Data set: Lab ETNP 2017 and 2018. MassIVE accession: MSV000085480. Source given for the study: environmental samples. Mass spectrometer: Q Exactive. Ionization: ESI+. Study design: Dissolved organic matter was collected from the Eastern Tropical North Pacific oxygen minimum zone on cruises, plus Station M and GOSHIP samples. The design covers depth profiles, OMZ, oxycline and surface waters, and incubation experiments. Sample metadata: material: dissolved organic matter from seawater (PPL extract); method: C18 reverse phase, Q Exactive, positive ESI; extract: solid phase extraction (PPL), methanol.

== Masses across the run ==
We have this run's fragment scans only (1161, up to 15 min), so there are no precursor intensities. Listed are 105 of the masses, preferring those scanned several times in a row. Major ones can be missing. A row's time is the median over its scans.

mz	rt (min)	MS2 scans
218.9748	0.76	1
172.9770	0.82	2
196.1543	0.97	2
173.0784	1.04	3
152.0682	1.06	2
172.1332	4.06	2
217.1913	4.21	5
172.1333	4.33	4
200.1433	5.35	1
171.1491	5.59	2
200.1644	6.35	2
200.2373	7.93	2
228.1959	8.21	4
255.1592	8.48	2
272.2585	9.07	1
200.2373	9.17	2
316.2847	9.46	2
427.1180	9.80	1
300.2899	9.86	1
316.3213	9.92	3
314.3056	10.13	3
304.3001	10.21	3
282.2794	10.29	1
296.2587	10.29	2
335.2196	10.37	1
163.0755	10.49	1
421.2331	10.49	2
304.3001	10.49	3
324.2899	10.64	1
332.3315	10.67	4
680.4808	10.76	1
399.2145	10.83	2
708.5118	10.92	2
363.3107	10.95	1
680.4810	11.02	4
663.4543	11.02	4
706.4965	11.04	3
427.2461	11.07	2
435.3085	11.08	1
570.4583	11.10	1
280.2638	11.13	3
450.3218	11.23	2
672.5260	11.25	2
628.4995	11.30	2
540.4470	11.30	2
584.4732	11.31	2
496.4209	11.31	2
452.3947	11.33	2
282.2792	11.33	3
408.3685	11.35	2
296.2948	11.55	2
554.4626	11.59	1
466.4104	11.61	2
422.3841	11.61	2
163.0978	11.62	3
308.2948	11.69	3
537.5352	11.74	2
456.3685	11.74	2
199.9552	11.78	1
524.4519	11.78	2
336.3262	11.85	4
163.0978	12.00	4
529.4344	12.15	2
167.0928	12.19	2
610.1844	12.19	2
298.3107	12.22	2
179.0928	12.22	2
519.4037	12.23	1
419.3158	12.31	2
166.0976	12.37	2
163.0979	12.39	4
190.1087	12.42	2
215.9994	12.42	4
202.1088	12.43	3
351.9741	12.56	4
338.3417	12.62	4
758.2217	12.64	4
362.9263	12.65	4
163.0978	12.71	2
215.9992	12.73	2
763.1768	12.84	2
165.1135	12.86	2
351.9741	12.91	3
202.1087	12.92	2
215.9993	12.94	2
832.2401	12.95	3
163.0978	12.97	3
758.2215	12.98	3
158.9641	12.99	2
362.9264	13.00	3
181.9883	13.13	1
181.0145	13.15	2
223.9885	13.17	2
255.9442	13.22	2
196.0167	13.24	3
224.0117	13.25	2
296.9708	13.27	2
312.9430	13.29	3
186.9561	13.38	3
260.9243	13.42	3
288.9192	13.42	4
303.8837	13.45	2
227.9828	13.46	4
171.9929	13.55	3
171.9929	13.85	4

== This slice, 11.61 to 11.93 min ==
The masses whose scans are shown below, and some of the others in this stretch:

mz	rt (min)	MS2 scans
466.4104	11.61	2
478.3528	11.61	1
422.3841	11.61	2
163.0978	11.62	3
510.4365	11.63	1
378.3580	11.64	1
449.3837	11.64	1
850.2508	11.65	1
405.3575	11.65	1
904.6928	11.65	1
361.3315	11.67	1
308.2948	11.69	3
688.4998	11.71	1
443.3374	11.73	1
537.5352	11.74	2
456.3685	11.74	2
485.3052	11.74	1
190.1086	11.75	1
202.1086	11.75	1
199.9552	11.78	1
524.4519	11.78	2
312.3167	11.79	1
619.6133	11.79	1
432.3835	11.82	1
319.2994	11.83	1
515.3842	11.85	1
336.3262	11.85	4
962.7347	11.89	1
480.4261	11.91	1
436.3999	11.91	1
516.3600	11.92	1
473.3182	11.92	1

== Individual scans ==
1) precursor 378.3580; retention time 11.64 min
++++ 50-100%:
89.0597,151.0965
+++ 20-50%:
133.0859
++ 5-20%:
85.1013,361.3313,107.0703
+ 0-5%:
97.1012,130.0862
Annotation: Tentatively 2-[2-(2-pentadecoxyethoxy)ethoxy]ethanol, CCCCCCCCCCCCCCCOCCOCCOCCO or a related isomer (C21H44O4, [M+NH4]+). Estimated probability 0.66. Class: Organooxygen compounds.
Peak formulas, by exact mass: 361.3313 C21H45O4+ (loss of NH3); 151.0965 C6H15O4+; 107.0703 C4H11O3+; 85.1013 C6H13+

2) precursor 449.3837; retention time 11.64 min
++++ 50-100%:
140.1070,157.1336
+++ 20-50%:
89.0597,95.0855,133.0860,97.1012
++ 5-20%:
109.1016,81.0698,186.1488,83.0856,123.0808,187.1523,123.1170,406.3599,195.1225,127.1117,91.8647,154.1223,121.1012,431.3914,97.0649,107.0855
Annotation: Composition C25H53O6+; not identified further. A better scan would help confirm this.

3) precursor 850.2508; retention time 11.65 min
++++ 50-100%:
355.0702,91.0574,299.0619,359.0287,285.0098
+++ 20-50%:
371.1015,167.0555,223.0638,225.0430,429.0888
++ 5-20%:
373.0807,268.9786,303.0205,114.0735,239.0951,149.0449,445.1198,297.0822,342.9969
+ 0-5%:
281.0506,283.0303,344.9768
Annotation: Reads as siloxane background ion. Estimated probability 0.95.

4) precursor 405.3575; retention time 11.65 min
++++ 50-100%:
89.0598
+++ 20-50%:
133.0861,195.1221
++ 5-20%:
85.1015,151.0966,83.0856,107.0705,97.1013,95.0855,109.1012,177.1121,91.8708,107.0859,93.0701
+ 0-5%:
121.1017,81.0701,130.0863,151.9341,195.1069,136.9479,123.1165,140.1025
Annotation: Tentatively 2-[2-[2-(2-pentadecoxyethoxy)ethoxy]ethoxy]ethanol, CCCCCCCCCCCCCCCOCCOCCOCCOCCO or a related isomer (C23H48O5, [M+H]+). Estimated probability 0.68.
Peak formulas, by exact mass: 195.1221 C8H19O5+; 151.0966 C6H15O4+; 121.1017 C9H13+; 109.1012 C8H13+; 107.0859 C8H11+; 107.0705 C4H11O3+; 97.1013 C7H13+; 95.0855 C7H11+; 93.0701 C7H9+; 85.1015 C6H13+; 83.0856 C6H11+; 81.0701 C6H9+

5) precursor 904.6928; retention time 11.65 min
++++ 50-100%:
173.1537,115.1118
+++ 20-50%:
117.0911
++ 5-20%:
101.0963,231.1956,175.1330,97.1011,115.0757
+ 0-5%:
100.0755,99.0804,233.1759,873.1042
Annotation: Ion formula probably C46H98NO15+. Estimated probability 0.66.
Candidates for C46H94O15 [M+NH4]+, with the chance of each: CCCCOCC(C)OCC(C)OCC(C)OCC(C)OCC(C)OCC(C)OCC(C)OCC(C)OCC(C)OCC(C)OCC(C)OCC(C)OCC(C)OCC(C)O: 0.43; CCCCOC(C)COC(C)COC(C)COC(C)COC(C)COC(C)COC(C)COC(C)COC(C)COC(C)COC(C)COC(C)COC(C)COC(C)CO: 0.09; none of these: 0.48
Peak formulas, by exact mass: 231.1956 C13H27O3+; 175.1330 C9H19O3+; 173.1537 C10H21O2+; 117.0911 C6H13O2+; 115.1118 C7H15O+; 115.0757 C6H11O2+; 101.0963 C6H13O+; 99.0804 C6H11O+; 97.1011 C7H13+

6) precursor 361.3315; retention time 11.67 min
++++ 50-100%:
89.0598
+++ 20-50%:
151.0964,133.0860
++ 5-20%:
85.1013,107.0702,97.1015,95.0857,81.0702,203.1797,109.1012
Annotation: Elutes with scan 1, and the two masses fit one molecule, C21H44O4, as [M+NH4]+ there and [M+H]+ here. [M+H]+ of C21H44O4; probably 2-[2-(2-pentadecoxyethoxy)ethoxy]ethanol, CCCCCCCCCCCCCCCOCCOCCOCCO or a near isomer. Estimated probability 0.74.
Peak formulas, by exact mass: 151.0964 C6H15O4+; 109.1012 C8H13+; 107.0702 C4H11O3+; 97.1015 C7H13+; 95.0857 C7H11+; 85.1013 C6H13+; 81.0702 C6H9+

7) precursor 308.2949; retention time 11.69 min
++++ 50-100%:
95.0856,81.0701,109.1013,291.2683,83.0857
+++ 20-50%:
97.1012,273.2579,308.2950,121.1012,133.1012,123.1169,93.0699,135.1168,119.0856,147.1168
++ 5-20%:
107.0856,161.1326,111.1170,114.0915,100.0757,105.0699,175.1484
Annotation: A weak lead: FA 20:2 amide, C20H37NO, [M+H]+. Estimated probability 0.50.
Peak formulas, by exact mass: 308.2950 C20H38NO+ (precursor); 291.2683 C20H35O+ (loss of NH3); 273.2579 C20H33+ (loss of H2O + NH3); 161.1326 C12H17+; 147.1168 C11H15+; 135.1168 C10H15+; 133.1012 C10H13+; 123.1169 C9H15+; 121.1012 C9H13+; 119.0856 C9H11+; 114.0915 C6H12NO+; 111.1170 C8H15+; 109.1013 C8H13+; 107.0856 C8H11+; 105.0699 C8H9+; 100.0757 C5H10NO+; 97.1012 C7H13+; 95.0856 C7H11+; 93.0699 C7H9+; 83.0857 C6H11+; 81.0701 C6H9+

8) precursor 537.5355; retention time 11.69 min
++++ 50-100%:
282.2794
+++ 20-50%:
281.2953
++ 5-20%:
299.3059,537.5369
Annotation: [M+H]+ of C34H68N2O2; probably N-[2-(hexadecanoylamino)ethyl]hexadecanamide, CCCCCCCCCCCCCCCC(=O)NCCNC(=O)CCCCCCCCCCCCCCC or a near isomer. Estimated probability 0.73. Class: Fatty Acyls.
Peak formulas, by exact mass: 537.5369 C34H69N2O2+ (precursor); 299.3059 C18H39N2O+; 282.2794 C18H36NO+; 281.2953 C18H37N2+

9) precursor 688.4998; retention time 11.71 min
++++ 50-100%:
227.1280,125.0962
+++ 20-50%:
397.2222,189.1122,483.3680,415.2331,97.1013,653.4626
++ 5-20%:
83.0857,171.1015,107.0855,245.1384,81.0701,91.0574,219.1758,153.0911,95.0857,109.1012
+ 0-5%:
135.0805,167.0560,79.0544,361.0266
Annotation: Ion formula probably C37H70NO10+.
Peak formulas, by exact mass: 653.4626 C37H65O9+ (loss of H2O + NH3); 483.3680 C28H51O6+; 415.2331 C21H35O8+; 245.1384 C12H21O5+; 227.1280 C12H19O4+; 189.1122 C9H17O4+; 171.1015 C9H15O3+; 167.0560 C5H11O6+; 153.0911 C9H13O2+; 135.0805 C9H11O+; 125.0962 C8H13O+; 109.1012 C8H13+; 107.0855 C8H11+; 97.1013 C7H13+; 95.0857 C7H11+; 83.0857 C6H11+; 81.0701 C6H9+; 79.0544 C6H7+

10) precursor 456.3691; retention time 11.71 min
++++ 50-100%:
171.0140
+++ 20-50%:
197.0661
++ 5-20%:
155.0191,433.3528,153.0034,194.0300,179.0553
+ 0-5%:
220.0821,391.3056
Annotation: Ion formula probably C26H50NO5+. A better scan would help confirm this. Some main peaks are unassigned, so the spectrum may be mixed.

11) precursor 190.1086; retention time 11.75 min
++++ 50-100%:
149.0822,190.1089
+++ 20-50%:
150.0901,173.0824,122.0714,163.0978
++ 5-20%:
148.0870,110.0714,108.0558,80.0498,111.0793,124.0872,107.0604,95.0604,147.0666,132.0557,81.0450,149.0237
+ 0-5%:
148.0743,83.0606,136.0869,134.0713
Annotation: Composition C9H12N5+; not identified further. Estimated probability 0.99.
Peak formulas, by exact mass: 190.1089 C9H12N5+ (precursor); 173.0824 C9H9N4+ (loss of NH3); 163.0978 C8H11N4+ (loss of HCN); 150.0901 C7H10N4+•; 149.0822 C7H9N4+ (loss of C2H3N); 148.0870 C8H10N3+ (loss of CH2N2); 147.0666 C7H7N4+ (loss of C2H5N); 132.0557 C7H6N3+ (loss of C2H6N2); 124.0872 C6H10N3+ (loss of C3H2N2); 122.0714 C6H8N3+ (loss of C3H4N2); 110.0714 C5H8N3+ (loss of C4H4N2); 108.0558 C5H6N3+ (loss of C4H6N2); 107.0604 C6H7N2+ (loss of C3H5N3); 95.0604 C5H7N2+ (loss of C4H5N3); 81.0450 C4H5N2+; 80.0498 C5H6N+

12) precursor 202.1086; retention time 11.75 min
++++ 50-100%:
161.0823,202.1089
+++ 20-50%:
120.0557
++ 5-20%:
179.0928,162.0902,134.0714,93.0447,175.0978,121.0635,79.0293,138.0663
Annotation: Composition C10H12N5+; not identified further. Estimated probability 0.99.
Peak formulas, by exact mass: 202.1089 C10H12N5+ (precursor); 175.0978 C9H11N4+ (loss of HCN); 162.0902 C8H10N4+•; 161.0823 C8H9N4+ (loss of C2H3N); 134.0714 C7H8N3+ (loss of C3H4N2); 120.0557 C6H6N3+ (loss of C4H6N2); 93.0447 C5H5N2+; 79.0293 C4H3N2+

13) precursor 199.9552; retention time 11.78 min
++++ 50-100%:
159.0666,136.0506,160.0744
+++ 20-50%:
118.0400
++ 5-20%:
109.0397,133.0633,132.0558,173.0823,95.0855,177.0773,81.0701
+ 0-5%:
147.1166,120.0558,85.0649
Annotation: Formula: undetermined. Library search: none.

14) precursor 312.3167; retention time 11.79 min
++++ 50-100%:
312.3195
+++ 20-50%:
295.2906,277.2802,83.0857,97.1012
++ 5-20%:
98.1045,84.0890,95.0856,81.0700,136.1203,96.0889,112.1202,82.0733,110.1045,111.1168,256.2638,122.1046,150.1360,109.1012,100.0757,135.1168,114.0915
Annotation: Losses from the precursor: NH3 to 295.2906, H2O + NH3 to 277.2802. Small ions: 111.1168 C8H15+, 109.1012 C8H13+, 100.0757 C5H10NO+, 97.1012 C7H13+, 95.0856 C7H11+, 83.0857 C6H11+, 81.0700 C6H9+. Formula: undetermined. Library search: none.

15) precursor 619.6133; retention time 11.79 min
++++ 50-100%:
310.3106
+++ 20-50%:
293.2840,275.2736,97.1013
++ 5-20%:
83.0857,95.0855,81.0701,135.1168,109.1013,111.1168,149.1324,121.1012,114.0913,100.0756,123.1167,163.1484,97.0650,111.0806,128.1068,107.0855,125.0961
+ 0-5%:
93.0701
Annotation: Composition C40H79N2O2+; not identified further. Estimated probability 0.93.
Peak formulas, by exact mass: 310.3106 C20H40NO+; 293.2840 C20H37O+; 275.2736 C20H35+; 163.1484 C12H19+; 149.1324 C11H17+; 135.1168 C10H15+; 128.1068 C7H14NO+; 125.0961 C8H13O+; 123.1167 C9H15+; 121.1012 C9H13+; 114.0913 C6H12NO+; 111.1168 C8H15+; 111.0806 C7H11O+; 109.1013 C8H13+; 107.0855 C8H11+; 100.0756 C5H10NO+; 97.1013 C7H13+; 97.0650 C6H9O+; 95.0855 C7H11+; 93.0701 C7H9+; 83.0857 C6H11+; 81.0701 C6H9+

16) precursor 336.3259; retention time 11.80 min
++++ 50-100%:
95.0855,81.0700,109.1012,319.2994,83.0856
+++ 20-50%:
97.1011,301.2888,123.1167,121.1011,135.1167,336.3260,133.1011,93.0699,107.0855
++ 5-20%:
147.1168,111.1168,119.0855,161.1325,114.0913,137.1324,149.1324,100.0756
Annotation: C22H42NO+; most likely C22H41NO as [M+H]+. No structure assigned. Estimated probability 0.95.
Peak formulas, by exact mass: 336.3260 C22H42NO+ (precursor); 319.2994 C22H39O+ (loss of NH3); 301.2888 C22H37+ (loss of H2O + NH3); 161.1325 C12H17+; 149.1324 C11H17+; 147.1168 C11H15+; 137.1324 C10H17+; 135.1167 C10H15+; 133.1011 C10H13+; 123.1167 C9H15+; 121.1011 C9H13+; 119.0855 C9H11+; 114.0913 C6H12NO+; 111.1168 C8H15+; 109.1012 C8H13+; 107.0855 C8H11+; 100.0756 C5H10NO+; 97.1011 C7H13+; 95.0855 C7H11+; 93.0699 C7H9+; 83.0856 C6H11+; 81.0700 C6H9+

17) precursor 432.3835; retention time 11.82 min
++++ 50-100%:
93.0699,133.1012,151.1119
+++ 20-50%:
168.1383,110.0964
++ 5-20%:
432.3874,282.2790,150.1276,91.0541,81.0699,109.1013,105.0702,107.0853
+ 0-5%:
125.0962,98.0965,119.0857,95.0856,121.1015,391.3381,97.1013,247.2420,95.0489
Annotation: C28H50NO2+; most likely C28H49NO2 as [M+H]+. No structure assigned. Estimated probability 0.77.
Peak formulas, by exact mass: 432.3874 C28H50NO2+ (precursor); 282.2790 C18H36NO+; 168.1383 C10H18NO+; 151.1119 C10H15O+; 150.1276 C10H16N+; 133.1012 C10H13+; 125.0962 C8H13O+; 119.0857 C9H11+; 110.0964 C7H12N+; 109.1013 C8H13+; 107.0853 C8H11+; 105.0702 C8H9+; 98.0965 C6H12N+; 93.0699 C7H9+; 91.0541 C7H7+; 81.0699 C6H9+

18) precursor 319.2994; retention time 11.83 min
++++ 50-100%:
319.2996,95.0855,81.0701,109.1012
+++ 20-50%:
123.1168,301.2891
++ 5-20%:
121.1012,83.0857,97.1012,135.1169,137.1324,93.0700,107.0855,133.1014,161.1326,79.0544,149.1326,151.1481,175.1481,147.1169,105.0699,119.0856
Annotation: Comes out with scan 16, and together they fit one molecule, C22H41NO, as [M+H]+ there and [M+H-NH3]+ here. So this ion is probably C22H39O+.
Peak formulas, by exact mass: 319.2996 C22H39O+ (precursor); 301.2891 C22H37+ (loss of H2O); 175.1481 C13H19+; 161.1326 C12H17+; 151.1481 C11H19+; 149.1326 C11H17+; 147.1169 C11H15+; 137.1324 C10H17+; 135.1169 C10H15+; 133.1014 C10H13+; 123.1168 C9H15+; 121.1012 C9H13+; 119.0856 C9H11+; 109.1012 C8H13+; 107.0855 C8H11+; 105.0699 C8H9+; 97.1012 C7H13+; 95.0855 C7H11+; 93.0700 C7H9+; 83.0857 C6H11+; 81.0701 C6H9+; 79.0544 C6H7+

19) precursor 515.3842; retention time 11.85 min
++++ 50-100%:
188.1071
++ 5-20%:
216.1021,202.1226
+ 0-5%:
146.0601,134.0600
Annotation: Ion formula probably C31H51N2O4+. Estimated probability 0.55.
Peak formulas, by exact mass: 216.1021 C13H14NO2+; 202.1226 C13H16NO+; 188.1071 C12H14NO+; 146.0601 C9H8NO+

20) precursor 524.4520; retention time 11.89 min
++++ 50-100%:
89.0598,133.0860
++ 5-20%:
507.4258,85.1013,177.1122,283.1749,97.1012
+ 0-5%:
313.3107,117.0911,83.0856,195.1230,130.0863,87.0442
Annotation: Tentatively CCCCCCCCCCCCCCCCOCCOCCOCCOCCOCCOCCO or a related isomer (C28H58O7, [M+NH4]+). Estimated probability 0.57.
Peak formulas, by exact mass: 507.4258 C28H59O7+ (loss of NH3); 283.1749 C12H27O7+; 117.0911 C6H13O2+; 97.1012 C7H13+; 85.1013 C6H13+; 83.0856 C6H11+

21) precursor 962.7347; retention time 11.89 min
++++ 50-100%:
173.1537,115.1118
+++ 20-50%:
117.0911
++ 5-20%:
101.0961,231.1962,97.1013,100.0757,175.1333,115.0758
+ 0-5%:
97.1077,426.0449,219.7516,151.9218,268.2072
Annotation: Ion formula probably C49H104NO16+. Estimated probability 0.50.
Candidates for C49H100O16 [M+NH4]+, with the chance of each: CCCCOCC(C)OCC(C)OCC(C)OCC(C)OCC(C)OCC(C)OCC(C)OCC(C)OCC(C)OCC(C)OCC(C)OCC(C)OCC(C)OCC(C)OCC(C)O (in silico): 0.13; none of these: 0.87
Peak formulas, by exact mass: 231.1962 C13H27O3+; 175.1333 C9H19O3+; 173.1537 C10H21O2+; 117.0911 C6H13O2+; 115.1118 C7H15O+; 115.0758 C6H11O2+; 101.0961 C6H13O+; 97.1013 C7H13+

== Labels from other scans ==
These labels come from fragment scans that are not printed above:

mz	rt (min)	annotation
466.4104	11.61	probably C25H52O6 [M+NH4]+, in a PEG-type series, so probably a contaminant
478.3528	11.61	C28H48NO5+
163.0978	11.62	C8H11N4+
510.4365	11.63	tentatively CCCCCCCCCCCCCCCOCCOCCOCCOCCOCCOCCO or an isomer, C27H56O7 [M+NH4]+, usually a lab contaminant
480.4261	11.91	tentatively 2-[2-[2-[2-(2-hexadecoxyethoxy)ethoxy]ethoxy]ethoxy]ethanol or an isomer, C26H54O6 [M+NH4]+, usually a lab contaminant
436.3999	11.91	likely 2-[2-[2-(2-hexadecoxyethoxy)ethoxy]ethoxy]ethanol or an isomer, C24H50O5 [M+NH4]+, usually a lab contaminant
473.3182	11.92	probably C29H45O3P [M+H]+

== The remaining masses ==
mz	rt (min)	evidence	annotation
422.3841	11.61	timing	probably [M+NH4]+ of the molecule that gives 405.3575 (C23H48O5), usually a lab contaminant
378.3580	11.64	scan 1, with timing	probably [M+NH4]+ of the molecule that gives 361.3315 (likely 2-[2-(2-pentadecoxyethoxy)ethoxy]ethanol or an isomer), usually a lab contaminant
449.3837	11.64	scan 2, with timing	probably [M+H]+ of the molecule that gives 466.4104 (C25H52O6), in a PEG-type series, so probably a contaminant
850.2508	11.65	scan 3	probably a siloxane background ion
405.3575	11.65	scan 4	tentatively 2-[2-[2-(2-pentadecoxyethoxy)ethoxy]ethoxy]ethanol or an isomer, C23H48O5 [M+H]+, usually a lab contaminant
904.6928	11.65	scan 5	tentatively C46H98NO15+
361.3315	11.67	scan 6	likely 2-[2-(2-pentadecoxyethoxy)ethoxy]ethanol or an isomer, C21H44O4 [M+H]+, usually a lab contaminant
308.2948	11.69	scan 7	tentatively FA 20:2 amide, C20H37NO [M+H]+
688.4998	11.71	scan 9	tentatively C37H70NO10+
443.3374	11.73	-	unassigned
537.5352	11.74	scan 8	likely N-[2-(hexadecanoylamino)ethyl]hexadecanamide or an isomer, C34H68N2O2 [M+H]+, usually a lab contaminant
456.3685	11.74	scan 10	tentatively C26H50NO5+ (the spectrum may be mixed)
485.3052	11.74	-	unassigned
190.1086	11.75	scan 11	C9H12N5+
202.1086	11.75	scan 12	C10H12N5+
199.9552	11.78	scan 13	unassigned
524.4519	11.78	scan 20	tentatively CCCCCCCCCCCCCCCCOCCOCCOCCOCCOCCOCCO or an isomer, C28H58O7 [M+NH4]+, usually a lab contaminant
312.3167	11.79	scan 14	unassigned
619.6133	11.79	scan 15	C40H79N2O2+
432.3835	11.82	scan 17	probably C28H49NO2 [M+H]+
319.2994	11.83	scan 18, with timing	probably [M+H-NH3]+ of the molecule that gives 336.3262 (C22H41NO)
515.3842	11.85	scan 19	tentatively C31H51N2O4+
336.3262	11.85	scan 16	probably C22H41NO [M+H]+
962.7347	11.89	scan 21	tentatively C49H104NO16+
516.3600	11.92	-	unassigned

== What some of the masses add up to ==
- At 11.61 min, 2 masses probably come from one molecule, C25H52O6, in a PEG-type series, so probably a contaminant: 466.4104 [M+NH4]+ and 449.3837 [M+H]+.
- At 11.65 min, 2 masses probably come from one molecule, tentatively 2-[2-[2-(2-pentadecoxyethoxy)ethoxy]ethoxy]ethanol or an isomer (C23H48O5), usually a lab contaminant: 405.3575 [M+H]+ and 422.3841 [M+NH4]+.
- At 11.67 min, 2 masses probably come from one molecule, likely 2-[2-(2-pentadecoxyethoxy)ethoxy]ethanol or an isomer (C21H44O4), usually a lab contaminant: 361.3315 [M+H]+ and 378.3580 [M+NH4]+.
- At 11.85 min, 2 masses probably come from one molecule, C22H41NO: 336.3262 [M+H]+ and 319.2994 [M+H-NH3]+.